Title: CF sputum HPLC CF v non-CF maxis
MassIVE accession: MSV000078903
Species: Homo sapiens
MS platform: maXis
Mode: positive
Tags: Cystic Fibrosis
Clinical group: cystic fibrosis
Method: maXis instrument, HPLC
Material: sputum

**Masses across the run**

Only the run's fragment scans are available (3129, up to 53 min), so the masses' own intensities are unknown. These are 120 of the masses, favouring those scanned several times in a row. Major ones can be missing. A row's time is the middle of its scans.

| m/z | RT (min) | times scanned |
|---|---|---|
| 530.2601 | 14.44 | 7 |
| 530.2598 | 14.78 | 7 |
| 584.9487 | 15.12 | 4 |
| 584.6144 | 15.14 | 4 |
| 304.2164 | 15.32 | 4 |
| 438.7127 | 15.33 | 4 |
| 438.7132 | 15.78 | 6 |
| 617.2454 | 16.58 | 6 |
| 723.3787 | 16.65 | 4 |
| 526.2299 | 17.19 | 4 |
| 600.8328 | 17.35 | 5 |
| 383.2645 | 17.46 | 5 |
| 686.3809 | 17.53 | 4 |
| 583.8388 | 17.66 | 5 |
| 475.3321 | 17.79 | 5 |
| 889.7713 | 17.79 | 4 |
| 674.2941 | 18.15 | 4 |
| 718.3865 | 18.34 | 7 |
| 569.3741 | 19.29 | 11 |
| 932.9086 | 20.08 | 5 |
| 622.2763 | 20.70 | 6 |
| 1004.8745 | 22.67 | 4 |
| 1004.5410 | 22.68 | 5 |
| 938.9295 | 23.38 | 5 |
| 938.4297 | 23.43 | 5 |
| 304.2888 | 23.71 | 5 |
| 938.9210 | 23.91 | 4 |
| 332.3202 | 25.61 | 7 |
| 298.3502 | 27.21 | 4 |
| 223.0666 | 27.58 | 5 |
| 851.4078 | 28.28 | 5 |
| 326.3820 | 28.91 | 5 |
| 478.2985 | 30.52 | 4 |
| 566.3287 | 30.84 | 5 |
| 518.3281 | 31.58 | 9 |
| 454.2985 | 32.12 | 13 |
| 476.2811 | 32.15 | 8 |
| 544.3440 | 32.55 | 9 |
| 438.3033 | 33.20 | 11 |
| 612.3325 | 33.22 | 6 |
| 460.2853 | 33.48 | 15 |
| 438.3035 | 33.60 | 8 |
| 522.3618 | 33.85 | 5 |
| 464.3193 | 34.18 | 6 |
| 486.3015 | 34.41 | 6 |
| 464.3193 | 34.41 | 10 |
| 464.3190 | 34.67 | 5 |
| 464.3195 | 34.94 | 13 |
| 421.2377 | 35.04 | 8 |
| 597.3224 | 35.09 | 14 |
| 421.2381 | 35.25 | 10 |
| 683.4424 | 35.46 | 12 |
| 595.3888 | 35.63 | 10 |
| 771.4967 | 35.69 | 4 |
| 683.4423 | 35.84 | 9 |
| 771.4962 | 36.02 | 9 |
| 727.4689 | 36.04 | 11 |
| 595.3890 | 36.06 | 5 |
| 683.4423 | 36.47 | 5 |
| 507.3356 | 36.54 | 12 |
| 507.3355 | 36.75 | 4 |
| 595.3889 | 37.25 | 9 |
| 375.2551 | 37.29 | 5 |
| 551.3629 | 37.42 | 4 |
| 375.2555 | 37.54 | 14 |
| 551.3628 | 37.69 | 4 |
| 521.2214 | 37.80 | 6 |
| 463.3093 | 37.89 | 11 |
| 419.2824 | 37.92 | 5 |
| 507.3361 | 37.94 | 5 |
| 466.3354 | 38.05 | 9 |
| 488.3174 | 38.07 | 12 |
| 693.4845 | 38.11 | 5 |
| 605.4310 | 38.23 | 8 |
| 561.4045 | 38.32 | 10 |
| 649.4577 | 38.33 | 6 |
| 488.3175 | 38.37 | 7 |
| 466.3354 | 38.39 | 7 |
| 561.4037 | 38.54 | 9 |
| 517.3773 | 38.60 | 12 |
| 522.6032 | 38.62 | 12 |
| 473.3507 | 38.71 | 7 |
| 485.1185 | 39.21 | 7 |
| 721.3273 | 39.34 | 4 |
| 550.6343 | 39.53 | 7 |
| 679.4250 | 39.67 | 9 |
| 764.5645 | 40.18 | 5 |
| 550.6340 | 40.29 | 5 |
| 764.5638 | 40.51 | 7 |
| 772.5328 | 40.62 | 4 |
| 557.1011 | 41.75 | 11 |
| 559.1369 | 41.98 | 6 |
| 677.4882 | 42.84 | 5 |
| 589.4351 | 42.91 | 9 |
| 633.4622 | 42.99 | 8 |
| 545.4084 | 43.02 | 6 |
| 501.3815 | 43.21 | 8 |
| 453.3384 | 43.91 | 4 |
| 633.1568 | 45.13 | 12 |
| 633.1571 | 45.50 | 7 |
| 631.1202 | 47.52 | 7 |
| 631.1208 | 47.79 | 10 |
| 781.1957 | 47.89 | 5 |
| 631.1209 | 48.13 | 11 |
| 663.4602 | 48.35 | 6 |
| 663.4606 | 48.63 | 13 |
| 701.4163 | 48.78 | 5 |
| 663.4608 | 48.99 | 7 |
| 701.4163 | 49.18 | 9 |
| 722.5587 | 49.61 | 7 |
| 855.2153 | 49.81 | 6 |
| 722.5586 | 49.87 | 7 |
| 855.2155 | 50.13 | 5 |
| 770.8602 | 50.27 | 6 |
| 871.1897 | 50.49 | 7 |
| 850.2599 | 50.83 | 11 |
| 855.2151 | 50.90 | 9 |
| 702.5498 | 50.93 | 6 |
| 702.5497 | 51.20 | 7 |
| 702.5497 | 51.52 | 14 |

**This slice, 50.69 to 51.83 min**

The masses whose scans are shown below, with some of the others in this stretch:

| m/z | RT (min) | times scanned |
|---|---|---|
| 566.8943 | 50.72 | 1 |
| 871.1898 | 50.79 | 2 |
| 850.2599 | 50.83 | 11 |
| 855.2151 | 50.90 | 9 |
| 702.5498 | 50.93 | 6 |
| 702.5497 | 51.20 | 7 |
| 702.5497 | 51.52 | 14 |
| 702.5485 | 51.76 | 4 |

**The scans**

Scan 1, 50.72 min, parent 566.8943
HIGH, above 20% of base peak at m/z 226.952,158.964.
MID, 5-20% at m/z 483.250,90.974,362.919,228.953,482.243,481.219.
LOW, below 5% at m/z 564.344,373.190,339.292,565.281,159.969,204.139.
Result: Reads as inorganic or metal-containing ion. Confidence 0.80.

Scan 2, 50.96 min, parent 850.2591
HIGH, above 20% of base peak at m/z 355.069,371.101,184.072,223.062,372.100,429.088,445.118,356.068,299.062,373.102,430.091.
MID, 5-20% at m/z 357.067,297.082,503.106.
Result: Reads as siloxane background ion. A better scan would help confirm this. Confidence 0.93.

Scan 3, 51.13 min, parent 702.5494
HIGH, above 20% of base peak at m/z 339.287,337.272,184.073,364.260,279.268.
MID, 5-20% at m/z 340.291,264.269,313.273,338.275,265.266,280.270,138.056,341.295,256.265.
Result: Ion formula C39H77NO7P+; adduct and structure open. Confidence 0.91.
Peak assignments:
- 339.287: C21H39O3+
- 337.272: C21H37O3+
- 313.273: C19H37O3+
- 279.268: C19H35O+
- 264.269: C18H34N+
- 256.265: C16H34NO+

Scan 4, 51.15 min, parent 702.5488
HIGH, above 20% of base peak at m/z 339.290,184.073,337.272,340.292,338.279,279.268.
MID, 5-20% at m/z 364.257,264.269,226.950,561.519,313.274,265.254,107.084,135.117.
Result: Ion formula probably C39H77NO7P+. Confidence 0.82.
Peak assignments:
- 561.519: C37H69O3+
- 364.257: C18H39NO4P+
- 339.290: C21H39O3+
- 338.279: C17H41NO3P+
- 337.272: C21H37O3+
- 313.274: C19H37O3+
- 279.268: C19H35O+
- 265.254: C18H33O+
- 264.269: C18H34N+
- 184.073: C5H15NO4P+
- 135.117: C10H15+
- 107.084: C8H11+

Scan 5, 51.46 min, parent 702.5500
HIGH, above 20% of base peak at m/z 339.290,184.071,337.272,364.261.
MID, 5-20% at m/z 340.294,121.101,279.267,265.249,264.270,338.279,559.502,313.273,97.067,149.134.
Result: Ion formula probably C39H77NO7P+. Confidence 0.83. Likely class: Glycerophospholipids.
Peak assignments:
- 339.290: C21H39O3+
- 337.272: C21H37O3+
- 313.273: C19H37O3+
- 279.267: C19H35O+
- 265.249: C18H33O+
- 264.270: C18H34N+
- 184.071: C5H15NO4P+
- 149.134: C11H17+
- 121.101: C9H13+

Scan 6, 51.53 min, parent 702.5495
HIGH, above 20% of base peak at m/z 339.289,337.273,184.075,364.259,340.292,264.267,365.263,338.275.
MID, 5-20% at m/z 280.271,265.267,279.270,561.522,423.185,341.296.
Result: Ion formula probably C39H77NO7P+. Confidence 0.58.
Peak assignments:
- 561.522: C37H69O3+
- 339.289: C21H39O3+
- 337.273: C21H37O3+
- 279.270: C19H35O+
- 264.267: C18H34N+
- 184.075: C12H10NO+

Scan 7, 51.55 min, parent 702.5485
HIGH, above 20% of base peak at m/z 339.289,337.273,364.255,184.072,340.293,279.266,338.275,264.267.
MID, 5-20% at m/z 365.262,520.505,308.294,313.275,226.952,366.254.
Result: Ion formula probably C39H77NO7P+. Confidence 0.62.
Peak assignments:
- 520.505: C34H66NO2+
- 339.289: C21H39O3+
- 337.273: C21H37O3+
- 313.275: C19H37O3+
- 308.294: C20H38NO+
- 279.266: C19H35O+
- 264.267: C18H34N+
- 184.072: C5H15NO4P+

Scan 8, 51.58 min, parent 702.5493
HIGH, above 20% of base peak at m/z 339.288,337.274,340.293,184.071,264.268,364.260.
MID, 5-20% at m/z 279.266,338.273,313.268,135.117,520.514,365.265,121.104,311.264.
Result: Ion formula probably C39H77NO7P+. Confidence 0.75.
Peak assignments:
- 339.288: C21H39O3+
- 337.274: C21H37O3+
- 279.266: C19H35O+
- 264.268: C18H34N+
- 184.071: C5H15NO4P+
- 135.117: C10H15+

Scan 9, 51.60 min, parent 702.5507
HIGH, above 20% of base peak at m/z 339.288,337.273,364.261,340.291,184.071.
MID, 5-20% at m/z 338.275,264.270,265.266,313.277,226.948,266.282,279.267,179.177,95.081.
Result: Ion formula C39H77NO7P+; adduct and structure open. Confidence 0.91. Likely class: Glycerophospholipids.
Peak assignments:
- 339.288: C21H39O3+
- 337.273: C21H37O3+
- 279.267: C19H35O+
- 266.282: C18H36N+
- 264.270: C18H34N+
- 184.071: C5H15NO4P+
- 179.177: C13H23+

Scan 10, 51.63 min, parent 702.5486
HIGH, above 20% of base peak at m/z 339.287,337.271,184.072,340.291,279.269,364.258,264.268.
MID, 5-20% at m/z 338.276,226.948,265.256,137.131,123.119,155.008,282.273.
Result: Ion formula probably C39H77NO7P+. Confidence 0.75.
Peak assignments:
- 339.287: C21H39O3+
- 337.271: C21H37O3+
- 279.269: C19H35O+
- 264.268: C18H34N+
- 184.072: C5H15NO4P+
- 155.008: C3H8O5P+
- 137.131: C10H17+

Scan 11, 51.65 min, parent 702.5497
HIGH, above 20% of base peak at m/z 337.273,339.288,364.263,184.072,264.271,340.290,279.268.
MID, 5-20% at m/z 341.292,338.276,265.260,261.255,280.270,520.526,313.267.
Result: Ion formula probably C39H77NO7P+. A better scan would help confirm this. Confidence 0.88.
Peak assignments:
- 339.288: C21H39O3+
- 337.273: C21H37O3+
- 279.268: C19H35O+
- 264.271: C18H34N+
- 261.255: C19H33+
- 184.072: C5H15NO4P+

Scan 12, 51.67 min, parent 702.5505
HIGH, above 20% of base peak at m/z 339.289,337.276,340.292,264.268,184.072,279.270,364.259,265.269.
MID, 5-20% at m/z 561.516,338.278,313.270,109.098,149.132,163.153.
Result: Ion formula probably C39H77NO7P+. A better scan would help confirm this. Confidence 0.89.
Peak assignments:
- 339.289: C21H39O3+
- 313.270: C19H37O3+
- 279.270: C19H35O+
- 264.268: C18H34N+
- 184.072: C5H15NO4P+
- 149.132: C11H17+

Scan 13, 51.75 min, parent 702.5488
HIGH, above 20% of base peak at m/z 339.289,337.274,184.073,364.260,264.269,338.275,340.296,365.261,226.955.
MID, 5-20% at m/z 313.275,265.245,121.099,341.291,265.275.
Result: Ion formula probably C39H77NO7P+. Confidence 0.81. Likely class: Glycerophospholipids.
Peak assignments:
- 339.289: C21H39O3+
- 337.274: C21H37O3+
- 264.269: C18H34N+
- 121.099: C9H13+

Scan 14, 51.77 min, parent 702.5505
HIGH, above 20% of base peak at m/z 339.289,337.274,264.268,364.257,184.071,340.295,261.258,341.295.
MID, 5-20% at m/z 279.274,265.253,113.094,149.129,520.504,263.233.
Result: Ion formula probably C39H77NO7P+. A better scan would help confirm this. Confidence 0.79.
Peak assignments:
- 364.257: C18H39NO4P+
- 339.289: C21H39O3+
- 337.274: C21H37O3+
- 265.253: C18H33O+
- 264.268: C18H34N+
- 263.233: C18H31O+
- 261.258: C19H33+
- 184.071: C5H15NO4P+
- 113.094: C7H13O+

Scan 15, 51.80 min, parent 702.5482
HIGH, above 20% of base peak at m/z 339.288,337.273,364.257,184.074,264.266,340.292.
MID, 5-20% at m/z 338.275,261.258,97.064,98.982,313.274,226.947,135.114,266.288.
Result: Ion formula probably C39H77NO7P+. Confidence 0.81.
Peak assignments:
- 364.257: C18H39NO4P+
- 339.288: C21H39O3+
- 337.273: C21H37O3+
- 313.274: C19H37O3+
- 264.266: C18H34N+
- 261.258: C19H33+
- 98.982: H4O4P+
- 97.064: C6H9O+

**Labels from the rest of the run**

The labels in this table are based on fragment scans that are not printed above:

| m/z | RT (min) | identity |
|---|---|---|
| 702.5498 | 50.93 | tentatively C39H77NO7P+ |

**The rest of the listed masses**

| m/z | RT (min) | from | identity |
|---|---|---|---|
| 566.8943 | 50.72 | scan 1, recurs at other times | probably an inorganic or metal-containing ion (perhaps background, or a peak's tail) |
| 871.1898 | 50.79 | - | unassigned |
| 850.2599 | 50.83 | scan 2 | probably a siloxane background ion |
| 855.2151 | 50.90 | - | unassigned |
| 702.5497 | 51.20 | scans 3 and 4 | C39H77NO7P+ |
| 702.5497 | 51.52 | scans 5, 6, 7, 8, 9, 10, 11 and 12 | tentatively C39H77NO7P+ |
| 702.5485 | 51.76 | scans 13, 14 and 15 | tentatively C39H77NO7P+ |